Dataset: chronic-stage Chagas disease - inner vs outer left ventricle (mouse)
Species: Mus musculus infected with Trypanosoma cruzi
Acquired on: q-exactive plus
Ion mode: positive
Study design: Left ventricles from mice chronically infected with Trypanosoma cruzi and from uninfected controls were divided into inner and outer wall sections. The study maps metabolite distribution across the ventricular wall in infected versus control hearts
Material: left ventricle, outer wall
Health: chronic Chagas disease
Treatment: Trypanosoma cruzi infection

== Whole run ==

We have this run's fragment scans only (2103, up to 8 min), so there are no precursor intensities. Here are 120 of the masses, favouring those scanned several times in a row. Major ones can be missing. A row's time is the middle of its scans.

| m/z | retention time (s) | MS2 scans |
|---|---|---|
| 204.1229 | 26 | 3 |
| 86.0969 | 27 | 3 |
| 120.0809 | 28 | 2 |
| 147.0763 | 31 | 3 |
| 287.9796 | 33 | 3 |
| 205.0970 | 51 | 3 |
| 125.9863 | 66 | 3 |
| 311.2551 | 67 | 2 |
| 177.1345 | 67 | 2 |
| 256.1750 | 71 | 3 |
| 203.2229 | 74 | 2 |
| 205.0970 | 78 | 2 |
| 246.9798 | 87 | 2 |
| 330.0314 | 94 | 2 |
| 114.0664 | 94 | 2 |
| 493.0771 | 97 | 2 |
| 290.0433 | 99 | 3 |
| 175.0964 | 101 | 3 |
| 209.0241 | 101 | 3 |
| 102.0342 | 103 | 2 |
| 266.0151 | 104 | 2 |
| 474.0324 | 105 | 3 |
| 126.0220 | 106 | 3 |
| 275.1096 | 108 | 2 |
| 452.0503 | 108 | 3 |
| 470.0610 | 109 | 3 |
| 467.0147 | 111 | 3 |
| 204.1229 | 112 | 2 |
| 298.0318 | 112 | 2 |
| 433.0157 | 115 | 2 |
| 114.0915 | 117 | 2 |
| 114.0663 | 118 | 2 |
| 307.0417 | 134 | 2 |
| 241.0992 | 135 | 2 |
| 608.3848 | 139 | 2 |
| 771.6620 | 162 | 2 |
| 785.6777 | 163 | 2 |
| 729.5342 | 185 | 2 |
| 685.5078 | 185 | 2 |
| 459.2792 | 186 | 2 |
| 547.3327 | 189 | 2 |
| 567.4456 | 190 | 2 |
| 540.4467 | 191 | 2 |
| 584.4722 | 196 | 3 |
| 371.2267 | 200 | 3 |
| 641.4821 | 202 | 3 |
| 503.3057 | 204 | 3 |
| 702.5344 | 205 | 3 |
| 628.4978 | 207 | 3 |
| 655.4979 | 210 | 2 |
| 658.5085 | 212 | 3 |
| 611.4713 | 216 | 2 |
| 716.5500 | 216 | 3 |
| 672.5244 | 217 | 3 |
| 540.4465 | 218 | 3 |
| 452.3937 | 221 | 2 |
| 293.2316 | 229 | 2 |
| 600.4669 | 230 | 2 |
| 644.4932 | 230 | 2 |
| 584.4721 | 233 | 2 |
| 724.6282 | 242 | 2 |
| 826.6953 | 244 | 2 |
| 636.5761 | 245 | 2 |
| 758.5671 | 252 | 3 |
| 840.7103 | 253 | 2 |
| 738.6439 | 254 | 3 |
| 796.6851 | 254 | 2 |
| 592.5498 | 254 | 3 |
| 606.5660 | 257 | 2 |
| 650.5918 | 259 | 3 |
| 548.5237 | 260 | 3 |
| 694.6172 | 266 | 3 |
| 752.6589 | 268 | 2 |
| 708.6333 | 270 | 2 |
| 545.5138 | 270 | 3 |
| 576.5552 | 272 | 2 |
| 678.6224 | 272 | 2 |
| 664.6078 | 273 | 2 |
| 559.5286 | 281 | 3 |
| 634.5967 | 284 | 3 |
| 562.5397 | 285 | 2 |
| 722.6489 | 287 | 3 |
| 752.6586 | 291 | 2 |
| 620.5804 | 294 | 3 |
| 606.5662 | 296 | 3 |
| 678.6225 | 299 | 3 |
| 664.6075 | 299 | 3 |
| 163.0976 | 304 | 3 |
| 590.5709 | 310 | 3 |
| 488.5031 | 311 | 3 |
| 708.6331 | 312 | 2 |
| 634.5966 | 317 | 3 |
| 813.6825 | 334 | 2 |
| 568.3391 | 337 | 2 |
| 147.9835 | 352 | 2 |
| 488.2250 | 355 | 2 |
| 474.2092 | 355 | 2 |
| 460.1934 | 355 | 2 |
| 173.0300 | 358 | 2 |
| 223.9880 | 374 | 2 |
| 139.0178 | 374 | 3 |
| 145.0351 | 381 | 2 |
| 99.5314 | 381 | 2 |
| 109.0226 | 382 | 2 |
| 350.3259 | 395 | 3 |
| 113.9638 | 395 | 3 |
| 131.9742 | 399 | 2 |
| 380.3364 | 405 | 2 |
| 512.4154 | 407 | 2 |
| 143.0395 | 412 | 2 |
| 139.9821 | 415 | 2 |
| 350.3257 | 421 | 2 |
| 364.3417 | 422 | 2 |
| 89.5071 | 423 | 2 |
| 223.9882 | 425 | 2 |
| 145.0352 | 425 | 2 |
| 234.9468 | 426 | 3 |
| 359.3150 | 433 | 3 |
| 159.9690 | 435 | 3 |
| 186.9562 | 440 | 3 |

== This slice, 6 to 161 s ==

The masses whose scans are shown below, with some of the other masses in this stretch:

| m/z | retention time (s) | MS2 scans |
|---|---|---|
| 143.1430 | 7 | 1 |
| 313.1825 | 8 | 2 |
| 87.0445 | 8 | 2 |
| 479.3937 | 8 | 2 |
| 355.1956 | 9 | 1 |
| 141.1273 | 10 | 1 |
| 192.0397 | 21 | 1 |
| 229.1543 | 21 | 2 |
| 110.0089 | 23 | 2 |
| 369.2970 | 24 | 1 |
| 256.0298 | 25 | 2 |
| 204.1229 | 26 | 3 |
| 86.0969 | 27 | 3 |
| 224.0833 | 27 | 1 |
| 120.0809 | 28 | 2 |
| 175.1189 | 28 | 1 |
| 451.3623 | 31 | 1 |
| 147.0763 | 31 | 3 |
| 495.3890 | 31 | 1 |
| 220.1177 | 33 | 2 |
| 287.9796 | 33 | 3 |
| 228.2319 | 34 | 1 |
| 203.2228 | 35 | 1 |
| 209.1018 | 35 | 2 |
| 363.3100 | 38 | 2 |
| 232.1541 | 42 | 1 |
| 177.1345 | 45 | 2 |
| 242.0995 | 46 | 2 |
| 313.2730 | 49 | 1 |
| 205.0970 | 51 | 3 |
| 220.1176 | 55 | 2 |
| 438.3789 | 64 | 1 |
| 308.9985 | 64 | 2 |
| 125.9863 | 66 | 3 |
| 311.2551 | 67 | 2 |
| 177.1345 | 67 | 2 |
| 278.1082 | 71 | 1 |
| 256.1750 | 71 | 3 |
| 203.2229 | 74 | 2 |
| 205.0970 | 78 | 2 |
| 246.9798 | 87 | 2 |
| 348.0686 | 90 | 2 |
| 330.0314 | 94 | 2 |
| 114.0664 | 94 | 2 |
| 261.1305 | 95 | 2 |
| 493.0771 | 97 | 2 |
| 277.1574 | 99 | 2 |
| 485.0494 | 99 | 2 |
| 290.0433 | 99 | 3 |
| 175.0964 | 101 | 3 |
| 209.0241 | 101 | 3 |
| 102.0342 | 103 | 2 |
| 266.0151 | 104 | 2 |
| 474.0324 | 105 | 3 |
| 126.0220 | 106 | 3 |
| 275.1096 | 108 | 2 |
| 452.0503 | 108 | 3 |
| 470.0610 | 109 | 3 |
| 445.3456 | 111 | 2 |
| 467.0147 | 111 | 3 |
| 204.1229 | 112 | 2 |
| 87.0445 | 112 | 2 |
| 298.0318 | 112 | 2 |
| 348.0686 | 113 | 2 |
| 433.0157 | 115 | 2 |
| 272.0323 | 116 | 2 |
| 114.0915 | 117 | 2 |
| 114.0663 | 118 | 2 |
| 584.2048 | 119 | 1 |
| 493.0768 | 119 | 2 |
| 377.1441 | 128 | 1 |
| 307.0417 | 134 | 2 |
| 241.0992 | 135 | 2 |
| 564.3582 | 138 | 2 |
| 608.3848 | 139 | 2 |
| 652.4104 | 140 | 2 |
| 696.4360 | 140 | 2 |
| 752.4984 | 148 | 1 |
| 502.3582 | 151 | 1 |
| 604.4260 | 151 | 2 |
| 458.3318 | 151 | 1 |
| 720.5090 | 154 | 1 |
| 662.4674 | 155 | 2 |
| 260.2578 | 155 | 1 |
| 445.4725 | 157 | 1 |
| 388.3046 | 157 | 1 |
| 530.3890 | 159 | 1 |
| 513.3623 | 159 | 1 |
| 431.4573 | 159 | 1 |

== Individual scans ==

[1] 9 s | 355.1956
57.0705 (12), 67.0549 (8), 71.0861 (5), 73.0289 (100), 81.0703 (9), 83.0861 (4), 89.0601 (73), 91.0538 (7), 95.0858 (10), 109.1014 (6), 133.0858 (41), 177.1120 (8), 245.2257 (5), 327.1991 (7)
C15H31O9+; most likely C15H30O9 as [M+H]+. No structure assigned.
Chance of each structure for C15H30O9 [M+H]+:
- O=COCCOCCOCCOCCOCCOCCOCCO (in silico): 22%
- something else: 78%

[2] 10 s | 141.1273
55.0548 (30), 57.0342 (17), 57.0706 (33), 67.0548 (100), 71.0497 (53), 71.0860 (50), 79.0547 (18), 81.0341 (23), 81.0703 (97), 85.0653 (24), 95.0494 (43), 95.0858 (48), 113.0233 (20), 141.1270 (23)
Peaks explained: 95.0858 C7H11+, 81.0703 C6H9+, 71.0860 C5H11+, 71.0497 C4H7O+, 67.0548 C5H7+, 57.0706 C4H9+. C9H17O+; most likely C9H16O as [M+H]+. No structure assigned.
Chance of each structure for C9H16O [M+H]+:
- 1-Nonen-4-one, C=CCC(=O)CCCCC: 19%
- 5-methyloct-2-en-4-one, CC=CC(=O)C(C)CCC: 4%
- something else: 77%

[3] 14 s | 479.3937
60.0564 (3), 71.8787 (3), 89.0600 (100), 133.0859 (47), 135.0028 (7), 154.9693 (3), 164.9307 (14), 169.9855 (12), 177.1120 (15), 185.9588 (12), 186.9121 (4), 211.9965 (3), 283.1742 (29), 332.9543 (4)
C26H55O7+; most likely C26H54O7 as [M+H]+. No structure assigned. This scan alone may not settle the call.
Chance of each structure for C26H54O7 [M+H]+:
- 3,6,9,12,15,18-Hexaoxadotriacontan-1-ol, CCCCCCCCCCCCCCOCCOCCOCCOCCOCCOCCO: 23%
- CCCCCCCCCCCCCCOCOCCCOCCOCCOCCOCCO: 3%
- something else: 74%

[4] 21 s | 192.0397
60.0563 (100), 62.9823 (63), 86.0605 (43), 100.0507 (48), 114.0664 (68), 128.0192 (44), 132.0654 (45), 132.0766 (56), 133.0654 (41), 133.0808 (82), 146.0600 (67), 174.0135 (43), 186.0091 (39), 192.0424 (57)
Low-mass fragments fit 114.0664 C4H8N3O+, 100.0507 C3H6N3O+. No confident formula. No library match.

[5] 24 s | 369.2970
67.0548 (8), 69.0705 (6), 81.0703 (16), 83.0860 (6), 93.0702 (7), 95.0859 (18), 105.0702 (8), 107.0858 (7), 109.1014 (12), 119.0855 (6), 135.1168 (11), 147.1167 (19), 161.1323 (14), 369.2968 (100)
Assigned ions: 147.1167 C11H15+, 95.0859 C7H11+. Ion C20H42NaO4+; neutral C20H42O4, RDBE 0; structure open.

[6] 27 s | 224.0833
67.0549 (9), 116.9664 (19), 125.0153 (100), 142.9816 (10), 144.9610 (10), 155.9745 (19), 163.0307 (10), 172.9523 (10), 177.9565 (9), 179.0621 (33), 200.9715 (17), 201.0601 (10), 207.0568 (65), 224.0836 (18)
Assigned product ions: 207.0568 C12H12ClO+, 179.0621 C11H12Cl+, 125.0153 C7H6Cl+. Composition C12H15ClNO+; not identified further.

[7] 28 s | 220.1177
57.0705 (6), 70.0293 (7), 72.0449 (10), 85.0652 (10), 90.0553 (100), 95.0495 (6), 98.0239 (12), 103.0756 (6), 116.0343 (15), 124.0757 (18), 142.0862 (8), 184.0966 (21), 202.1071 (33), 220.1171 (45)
Neutral losses: H2O (water) to 202.1071, H4O2 (two waters) to 184.0966. [M+H]+, C9H17NO5, C(O)C(C)(C)C(O)C(=O)NCCC(=O)O, pantothenic acid [level 2]

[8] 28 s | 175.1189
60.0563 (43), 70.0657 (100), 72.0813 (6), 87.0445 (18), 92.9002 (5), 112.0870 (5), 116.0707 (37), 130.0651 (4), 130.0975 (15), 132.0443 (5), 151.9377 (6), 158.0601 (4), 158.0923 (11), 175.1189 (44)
Peaks explained: 116.0707 C5H10NO2+, 70.0657 C4H8N+. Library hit: Arginine; C6H14N4O2; [M+H]+; C(CNC(=N)N)CC(N)C(=O)O.

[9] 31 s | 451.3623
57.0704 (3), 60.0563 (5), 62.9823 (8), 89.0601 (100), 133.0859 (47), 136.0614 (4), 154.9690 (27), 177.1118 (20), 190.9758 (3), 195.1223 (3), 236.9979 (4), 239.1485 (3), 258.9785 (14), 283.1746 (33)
C24H51O7+; most likely C24H50O7 as [M+H]+. No structure assigned. Class: Organooxygen compounds.
Chance of each structure for C24H50O7 [M+H]+:
- Hexaethylene glycol monododecyl ether, CCCCCCCCCCCCOCCOCCOCCOCCOCCOCCO: 24%
- CCCCCCCCCCC(C)OCCOCCOCCOCCOCCOCCO (in silico): 4%
- something else: 72%

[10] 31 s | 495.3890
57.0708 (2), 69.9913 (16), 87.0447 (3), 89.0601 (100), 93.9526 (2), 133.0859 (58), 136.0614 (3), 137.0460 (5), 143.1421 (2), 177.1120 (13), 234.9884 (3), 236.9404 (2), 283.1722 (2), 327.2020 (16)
Assigned product ions: 327.2020 C14H31O8+, 89.0601 C4H9O2+. C26H55O8+; most likely C26H54O8 as [M+H]+. No structure assigned.
Chance of each structure for C26H54O8 [M+H]+:
- Dodecylheptaglycol, CCCCCCCCCCCCOCCOCCOCCOCCOCCOCCOCCO: 36%
- CCCCCCCC(CCCC)OCCOCCOCCOCCOCCOCCOCCO: 4%
- CCCCCCCCCCC(C)OCCOCCOCCOCCOCCOCCOCCO (in silico): 3%
- something else: 57%

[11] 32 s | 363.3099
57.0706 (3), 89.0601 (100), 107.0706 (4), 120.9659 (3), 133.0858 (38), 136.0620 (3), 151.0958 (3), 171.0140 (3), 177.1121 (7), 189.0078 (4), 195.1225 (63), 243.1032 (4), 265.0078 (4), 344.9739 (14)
C20H43O5+; most likely C20H42O5 as [M+H]+. No structure assigned.

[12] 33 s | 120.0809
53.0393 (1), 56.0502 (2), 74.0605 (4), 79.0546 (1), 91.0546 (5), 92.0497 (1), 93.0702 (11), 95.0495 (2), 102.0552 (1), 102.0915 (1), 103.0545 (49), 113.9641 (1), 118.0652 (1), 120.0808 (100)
Peaks explained: 103.0545 C8H7+, 93.0702 C7H9+. Composition C8H10N+; not identified further.

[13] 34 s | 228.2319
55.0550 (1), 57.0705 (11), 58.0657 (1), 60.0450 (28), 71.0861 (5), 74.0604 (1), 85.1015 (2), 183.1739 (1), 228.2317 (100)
Peaks explained: 85.1015 C6H13+, 71.0861 C5H11+, 60.0450 C2H6NO+, 57.0705 C4H9+. C14H30NO+; most likely C14H29NO as [M+H]+. No structure assigned.
Chance of each structure for C14H29NO [M+H]+:
- N-dodecylacetamide, CCCCCCCCCCCCNC(C)=O: 32%
- something else: 68%

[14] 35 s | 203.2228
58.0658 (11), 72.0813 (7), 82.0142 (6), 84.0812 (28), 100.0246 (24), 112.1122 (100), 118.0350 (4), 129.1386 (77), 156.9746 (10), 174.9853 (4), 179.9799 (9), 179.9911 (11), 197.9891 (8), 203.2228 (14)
Peaks explained: 129.1386 C7H17N2+, 84.0812 C5H10N+. C10H26N4, seen as [M+H]+. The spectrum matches Spermine, C(N)CCNCCCCNCCCN (MSI level 2).

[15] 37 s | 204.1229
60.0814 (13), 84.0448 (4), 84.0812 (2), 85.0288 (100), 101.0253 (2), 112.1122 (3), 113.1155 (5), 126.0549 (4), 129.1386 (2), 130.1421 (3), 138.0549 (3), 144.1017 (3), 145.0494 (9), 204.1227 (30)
The precursor loses C3H9N (trimethylamine) to 145.0494, C2H4O2 (acetic acid) to 144.1017. Characteristic ions: 85.0288 acylcarnitine marker, 60.0814 protonated trimethylamine. Neutral formula C9H17NO4 ([M+H]+); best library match Acetylcarnitine, SMILES CC(=O)OC(CC(=O)[O-])C[N+](C)(C)C. Lipid shorthand: CAR 2:0.

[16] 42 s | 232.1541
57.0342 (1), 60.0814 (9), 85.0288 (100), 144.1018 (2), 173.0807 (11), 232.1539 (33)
Assigned ions: 173.0807 C8H13O4+, 85.0288 C4H5O2+, 60.0814 C3H10N+. Lipid: CAR 4:0 (C11H21NO4, [M+H]+).

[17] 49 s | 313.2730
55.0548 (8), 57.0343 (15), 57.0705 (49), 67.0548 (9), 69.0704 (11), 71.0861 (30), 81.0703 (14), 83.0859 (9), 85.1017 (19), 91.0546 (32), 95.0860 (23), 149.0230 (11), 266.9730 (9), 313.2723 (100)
Assigned ions: 91.0546 C7H7+, 71.0861 C5H11+, 57.0705 C4H9+. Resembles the [M+H-H2O]+ spectrum of MG 12:0 (m/z 257.2111); the precursor differs by +C4H8. That gives C19H37O3+. The formula is firmer than the structure.

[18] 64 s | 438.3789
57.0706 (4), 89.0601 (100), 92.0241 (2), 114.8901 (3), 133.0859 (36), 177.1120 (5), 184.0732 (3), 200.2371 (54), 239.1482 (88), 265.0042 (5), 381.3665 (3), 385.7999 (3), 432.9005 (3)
Composition C23H52NO6+; not identified further. Class: Organooxygen compounds.

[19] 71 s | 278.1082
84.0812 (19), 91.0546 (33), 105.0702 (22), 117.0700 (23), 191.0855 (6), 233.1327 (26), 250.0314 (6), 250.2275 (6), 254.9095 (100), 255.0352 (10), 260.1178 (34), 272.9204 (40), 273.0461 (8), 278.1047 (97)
No confident formula. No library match.

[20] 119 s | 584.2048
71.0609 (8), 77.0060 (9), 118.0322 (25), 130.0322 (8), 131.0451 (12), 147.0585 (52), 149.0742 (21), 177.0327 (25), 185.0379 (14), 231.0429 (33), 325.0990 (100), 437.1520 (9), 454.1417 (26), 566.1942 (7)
Assigned ions: 177.0327 C5H9N2O3S+, 147.0585 C5H11N2OS+, 118.0322 C4H8NOS+. C21H38N5O10S2+; most likely C21H37N5O10S2 as [M+H]+. No structure assigned.
Chance of each structure for C21H37N5O10S2 [M+H]+:
- CC(C)(CO)C(O)C(=O)NCCC(=O)NCCSSCC(NC(=O)CCC(N)C(=O)O)C(=O)NCC(=O)O (in silico): 23%
- something else: 77%

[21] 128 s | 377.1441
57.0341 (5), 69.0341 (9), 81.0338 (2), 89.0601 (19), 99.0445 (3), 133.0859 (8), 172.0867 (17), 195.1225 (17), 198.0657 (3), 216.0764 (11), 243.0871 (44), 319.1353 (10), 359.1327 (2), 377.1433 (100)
Assigned ions: 216.0764 C11H10N3O2+, 198.0657 C11H8N3O+, 172.0867 C10H10N3+, 99.0445 C5H7O2+, 69.0341 C4H5O+, 57.0341 C3H5O+. Level 3: C17H20N4O6 | [M+H]+ | Riboflavin or isomer | Cc1cc2nc3c(=O)[nH]c(=O)nc-3n(CC(O)C(O)C(O)CO)c2cc1C

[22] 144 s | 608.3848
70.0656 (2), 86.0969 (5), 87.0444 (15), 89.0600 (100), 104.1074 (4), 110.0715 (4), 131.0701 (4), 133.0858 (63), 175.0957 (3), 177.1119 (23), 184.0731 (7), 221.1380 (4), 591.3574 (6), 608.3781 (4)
Assigned product ions: 591.3574 C26H55O14+, 221.1380 C10H21O5+, 89.0600 C4H9O2+, 87.0444 C4H7O2+. Composition C26H58NO14+; not identified further. Class: Organooxygen compounds.

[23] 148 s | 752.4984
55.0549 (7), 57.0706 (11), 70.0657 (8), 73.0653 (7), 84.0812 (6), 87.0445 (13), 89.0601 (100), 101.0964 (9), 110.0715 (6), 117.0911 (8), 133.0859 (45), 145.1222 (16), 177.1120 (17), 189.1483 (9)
Peaks explained: 189.1483 C10H21O3+, 145.1222 C8H17O2+, 101.0964 C6H13O+, 89.0601 C4H9O2+, 87.0445 C4H7O2+, 57.0706 C4H9+. C34H74NO16+; most likely C34H70O16 as [M+NH4]+. No structure assigned.
Chance of each structure for C34H70O16 [M+NH4]+:
- CCCCOCCOCCOCCOCCOCCOCCOCCOCCOCCOCCOCCOCCOCCOCCOCCO: 48%
- CC(C)COCCOCCOCCOCCOCCOCCOCCOCCOCCOCCOCCOCCOCCOCCOCCO: 5%
- something else: 47%

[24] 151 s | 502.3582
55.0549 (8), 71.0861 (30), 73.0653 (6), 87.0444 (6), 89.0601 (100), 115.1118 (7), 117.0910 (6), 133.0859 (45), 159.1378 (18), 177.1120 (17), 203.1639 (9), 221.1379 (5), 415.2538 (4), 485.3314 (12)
Assigned product ions: 89.0601 C4H9O2+, 71.0861 C5H11+. C23H52NO10+; most likely C23H48O10 as [M+NH4]+. No structure assigned.
Chance of each structure for C23H48O10 [M+NH4]+:
- CCCCCOCCOCCOCCOCCOCCOCCOCCOCCOCCO: 34%
- CC(C)CCOCCOCCOCCOCCOCCOCCOCCOCCOCCO: 15%
- CCC(C)COCCOCCOCCOCCOCCOCCOCCOCCOCCO: 11%
- something else: 40%

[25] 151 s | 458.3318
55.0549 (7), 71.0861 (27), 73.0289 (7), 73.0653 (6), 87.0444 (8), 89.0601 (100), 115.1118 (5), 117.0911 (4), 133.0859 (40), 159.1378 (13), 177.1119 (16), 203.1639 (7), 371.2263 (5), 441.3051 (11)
Peaks explained: 89.0601 C4H9O2+, 71.0861 C5H11+. C21H48NO9+; most likely C21H44O9 as [M+NH4]+. No structure assigned.
Chance of each structure for C21H44O9 [M+NH4]+:
- CCCCOCC(C)OCCOCCOCCOCCOCCOCCOCCO (in silico): 10%
- CCCCCOCCOCCOCCOCCOCCOCCOCCOCCO: 10%
- CCC(C)COCCOCCOCCOCCOCCOCCOCCOCCO: 6%
- CC(C)CCOCCOCCOCCOCCOCCOCCOCCOCCO: 5%
- something else: 69%

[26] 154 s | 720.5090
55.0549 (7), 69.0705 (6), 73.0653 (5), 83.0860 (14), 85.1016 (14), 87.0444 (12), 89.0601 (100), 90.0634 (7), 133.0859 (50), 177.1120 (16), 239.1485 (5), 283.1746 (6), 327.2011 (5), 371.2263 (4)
C34H74NO14+; most likely C34H70O14 as [M+NH4]+. No structure assigned. This scan alone may not settle the call.
Chance of each structure for C34H70O14 [M+NH4]+:
- CCCCCCCCOCCOCCOCCOCCOCCOCCOCCOCCOCCOCCOCCOCCOCCO: 31%
- something else: 69%

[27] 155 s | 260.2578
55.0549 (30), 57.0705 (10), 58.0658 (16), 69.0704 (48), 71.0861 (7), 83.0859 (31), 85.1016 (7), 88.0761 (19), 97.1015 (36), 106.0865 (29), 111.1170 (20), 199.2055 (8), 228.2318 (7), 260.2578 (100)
Fragment formulas: 97.1015 C7H13+, 83.0859 C6H11+, 69.0704 C5H9+. Composition C15H34NO2+; not identified further.

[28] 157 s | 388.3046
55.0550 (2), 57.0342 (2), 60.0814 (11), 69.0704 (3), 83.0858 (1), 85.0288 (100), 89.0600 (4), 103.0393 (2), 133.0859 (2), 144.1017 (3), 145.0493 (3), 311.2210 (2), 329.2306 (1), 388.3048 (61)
Assigned ions: 85.0288 C4H5O2+, 60.0814 C3H10N+. Fragments are those of a acylcarnitine. Mass fits CAR 14:0;O, C21H41NO5, as [M+H]+.

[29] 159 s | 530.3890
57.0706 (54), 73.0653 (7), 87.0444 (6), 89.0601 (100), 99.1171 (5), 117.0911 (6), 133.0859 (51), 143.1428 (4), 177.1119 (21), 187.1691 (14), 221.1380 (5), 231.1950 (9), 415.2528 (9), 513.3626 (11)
Neutral losses: NH3 to 513.3626. Peaks explained: 513.3626 C25H53O10+, 415.2528 C18H39O10+, 231.1950 C13H27O3+, 187.1691 C11H23O2+, 89.0601 C4H9O2+, 57.0706 C4H9+. [M+NH4]+ of C25H52O10; best candidate, uncertain: CCCCCCCOCCOCCOCCOCCOCCOCCOCCOCCOCCO. Class: Organooxygen compounds.
Chance of each structure for C25H52O10 [M+NH4]+:
- CCCCCCCOCCOCCOCCOCCOCCOCCOCCOCCOCCO: 64%
- something else: 36%

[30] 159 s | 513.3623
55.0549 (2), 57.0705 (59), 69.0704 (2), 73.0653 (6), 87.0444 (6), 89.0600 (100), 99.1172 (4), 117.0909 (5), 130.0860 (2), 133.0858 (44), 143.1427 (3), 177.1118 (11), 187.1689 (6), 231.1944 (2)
Comes out with scan 29, and together they fit one molecule, C25H52O10, as [M+NH4]+ there and [M+H]+ here. That would make the ion C25H53O10+.

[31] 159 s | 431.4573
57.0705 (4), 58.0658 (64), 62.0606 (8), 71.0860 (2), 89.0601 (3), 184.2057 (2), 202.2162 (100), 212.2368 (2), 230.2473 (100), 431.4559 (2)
Low-mass fragments fit 62.0606 C2H8NO+, 58.0658 C3H8N+. No confident formula. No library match.

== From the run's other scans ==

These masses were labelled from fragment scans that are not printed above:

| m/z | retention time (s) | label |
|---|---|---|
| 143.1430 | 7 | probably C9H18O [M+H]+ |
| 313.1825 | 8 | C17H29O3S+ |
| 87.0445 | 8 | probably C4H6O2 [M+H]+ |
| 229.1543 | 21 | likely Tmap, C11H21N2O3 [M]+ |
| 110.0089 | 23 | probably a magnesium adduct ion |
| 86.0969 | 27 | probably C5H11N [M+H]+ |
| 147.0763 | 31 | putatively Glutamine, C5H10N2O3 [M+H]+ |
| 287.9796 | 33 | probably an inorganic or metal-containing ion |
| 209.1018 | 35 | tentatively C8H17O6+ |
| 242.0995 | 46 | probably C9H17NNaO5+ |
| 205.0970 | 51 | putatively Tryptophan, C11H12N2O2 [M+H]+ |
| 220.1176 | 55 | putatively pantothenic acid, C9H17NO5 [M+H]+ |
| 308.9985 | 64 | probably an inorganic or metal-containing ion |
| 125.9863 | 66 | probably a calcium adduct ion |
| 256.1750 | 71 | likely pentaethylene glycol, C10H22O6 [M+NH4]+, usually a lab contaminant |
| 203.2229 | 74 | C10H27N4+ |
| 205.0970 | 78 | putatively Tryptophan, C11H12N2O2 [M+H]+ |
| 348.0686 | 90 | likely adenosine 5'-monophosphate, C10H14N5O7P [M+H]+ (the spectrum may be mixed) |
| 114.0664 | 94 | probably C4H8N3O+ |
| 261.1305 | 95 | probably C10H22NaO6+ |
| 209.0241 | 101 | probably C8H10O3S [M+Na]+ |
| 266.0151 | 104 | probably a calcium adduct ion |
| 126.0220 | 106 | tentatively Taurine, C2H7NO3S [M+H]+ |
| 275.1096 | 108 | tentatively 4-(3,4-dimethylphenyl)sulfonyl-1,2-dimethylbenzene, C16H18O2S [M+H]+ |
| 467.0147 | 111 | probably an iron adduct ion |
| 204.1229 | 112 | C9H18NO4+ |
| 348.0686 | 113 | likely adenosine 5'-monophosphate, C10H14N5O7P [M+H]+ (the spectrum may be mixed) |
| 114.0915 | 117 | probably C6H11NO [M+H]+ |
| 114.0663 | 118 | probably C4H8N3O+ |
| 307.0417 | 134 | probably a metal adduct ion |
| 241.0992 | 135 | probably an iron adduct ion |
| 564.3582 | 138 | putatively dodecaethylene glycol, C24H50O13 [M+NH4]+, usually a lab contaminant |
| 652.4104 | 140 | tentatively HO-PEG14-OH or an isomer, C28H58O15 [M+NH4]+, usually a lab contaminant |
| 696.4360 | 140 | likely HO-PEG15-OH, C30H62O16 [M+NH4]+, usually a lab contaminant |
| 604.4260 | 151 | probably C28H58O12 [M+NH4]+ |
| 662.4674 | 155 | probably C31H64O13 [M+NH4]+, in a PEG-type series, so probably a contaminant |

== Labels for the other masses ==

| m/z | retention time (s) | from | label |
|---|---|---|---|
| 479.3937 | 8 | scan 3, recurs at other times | probably C26H54O7 [M+H]+ (perhaps background, or a peak's tail) |
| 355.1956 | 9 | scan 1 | probably C15H30O9 [M+H]+ |
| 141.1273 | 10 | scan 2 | probably C9H16O [M+H]+ |
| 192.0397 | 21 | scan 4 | unknown |
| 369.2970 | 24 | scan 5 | C20H42NaO4+ |
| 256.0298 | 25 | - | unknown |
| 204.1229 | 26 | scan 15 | putatively Acetylcarnitine, C9H17NO4 [M+H]+ |
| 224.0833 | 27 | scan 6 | C12H15ClNO+ |
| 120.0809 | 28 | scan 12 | C8H10N+ |
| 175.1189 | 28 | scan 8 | putatively Arginine, C6H14N4O2 [M+H]+ |
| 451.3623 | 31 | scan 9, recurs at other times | probably C24H50O7 [M+H]+ (perhaps background, or a peak's tail) |
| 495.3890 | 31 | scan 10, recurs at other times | probably C26H54O8 [M+H]+ (perhaps background, or a peak's tail) |
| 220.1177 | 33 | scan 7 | putatively pantothenic acid, C9H17NO5 [M+H]+ |
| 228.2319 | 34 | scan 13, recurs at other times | probably C14H29NO [M+H]+ (perhaps background, or a peak's tail) |
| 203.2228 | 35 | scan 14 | putatively Spermine, C10H26N4 [M+H]+ |
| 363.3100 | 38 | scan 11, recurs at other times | probably C20H42O5 [M+H]+ (perhaps background, or a peak's tail) |
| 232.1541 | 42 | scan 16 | CAR 4:0, C11H21NO4 [M+H]+ |
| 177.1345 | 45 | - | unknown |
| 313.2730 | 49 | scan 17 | C19H37O3+ |
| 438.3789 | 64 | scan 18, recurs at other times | C23H52NO6+ (perhaps background, or a peak's tail) |
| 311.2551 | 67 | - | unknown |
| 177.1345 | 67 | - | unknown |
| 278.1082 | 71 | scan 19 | unknown |
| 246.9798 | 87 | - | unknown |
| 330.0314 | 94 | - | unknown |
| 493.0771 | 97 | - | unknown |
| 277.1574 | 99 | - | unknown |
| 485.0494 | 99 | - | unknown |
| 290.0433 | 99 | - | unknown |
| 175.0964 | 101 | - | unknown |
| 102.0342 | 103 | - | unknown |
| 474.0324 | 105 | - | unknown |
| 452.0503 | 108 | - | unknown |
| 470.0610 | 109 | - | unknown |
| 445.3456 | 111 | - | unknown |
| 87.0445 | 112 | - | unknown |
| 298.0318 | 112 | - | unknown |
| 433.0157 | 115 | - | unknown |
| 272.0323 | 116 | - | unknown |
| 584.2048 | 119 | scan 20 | probably C21H37N5O10S2 [M+H]+ |
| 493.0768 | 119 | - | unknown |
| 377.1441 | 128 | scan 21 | tentatively Riboflavin or an isomer, C17H20N4O6 [M+H]+ |
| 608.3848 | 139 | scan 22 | C26H58NO14+, in a PEG-type series, so probably a contaminant |
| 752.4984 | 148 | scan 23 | probably C34H70O16 [M+NH4]+, in a PEG-type series, so probably a contaminant |
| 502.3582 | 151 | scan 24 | probably C23H48O10 [M+NH4]+, in a PEG-type series, so probably a contaminant |
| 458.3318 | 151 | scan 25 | probably C21H44O9 [M+NH4]+, in a PEG-type series, so probably a contaminant |
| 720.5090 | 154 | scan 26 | probably C34H70O14 [M+NH4]+, in a PEG-type series, so probably a contaminant |
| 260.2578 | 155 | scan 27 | C15H34NO2+ |
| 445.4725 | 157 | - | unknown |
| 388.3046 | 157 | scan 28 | CAR 14:0;O, C21H41NO5 [M+H]+ |
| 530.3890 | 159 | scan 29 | tentatively CCCCCCCOCCOCCOCCOCCOCCOCCOCCOCCOCCO, C25H52O10 [M+NH4]+, usually a lab contaminant |
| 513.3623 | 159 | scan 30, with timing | probably [M+H]+ of the molecule that gives 530.3890 (tentatively CCCCCCCOCCOCCOCCOCCOCCOCCOCCOCCOCCO), usually a lab contaminant |
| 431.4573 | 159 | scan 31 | unknown |

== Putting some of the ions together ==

- At 159 s, 2 masses probably come from one molecule, tentatively CCCCCCCOCCOCCOCCOCCOCCOCCOCCOCCOCCO (C25H52O10), usually a lab contaminant: 530.3890 [M+NH4]+ and 513.3623 [M+H]+.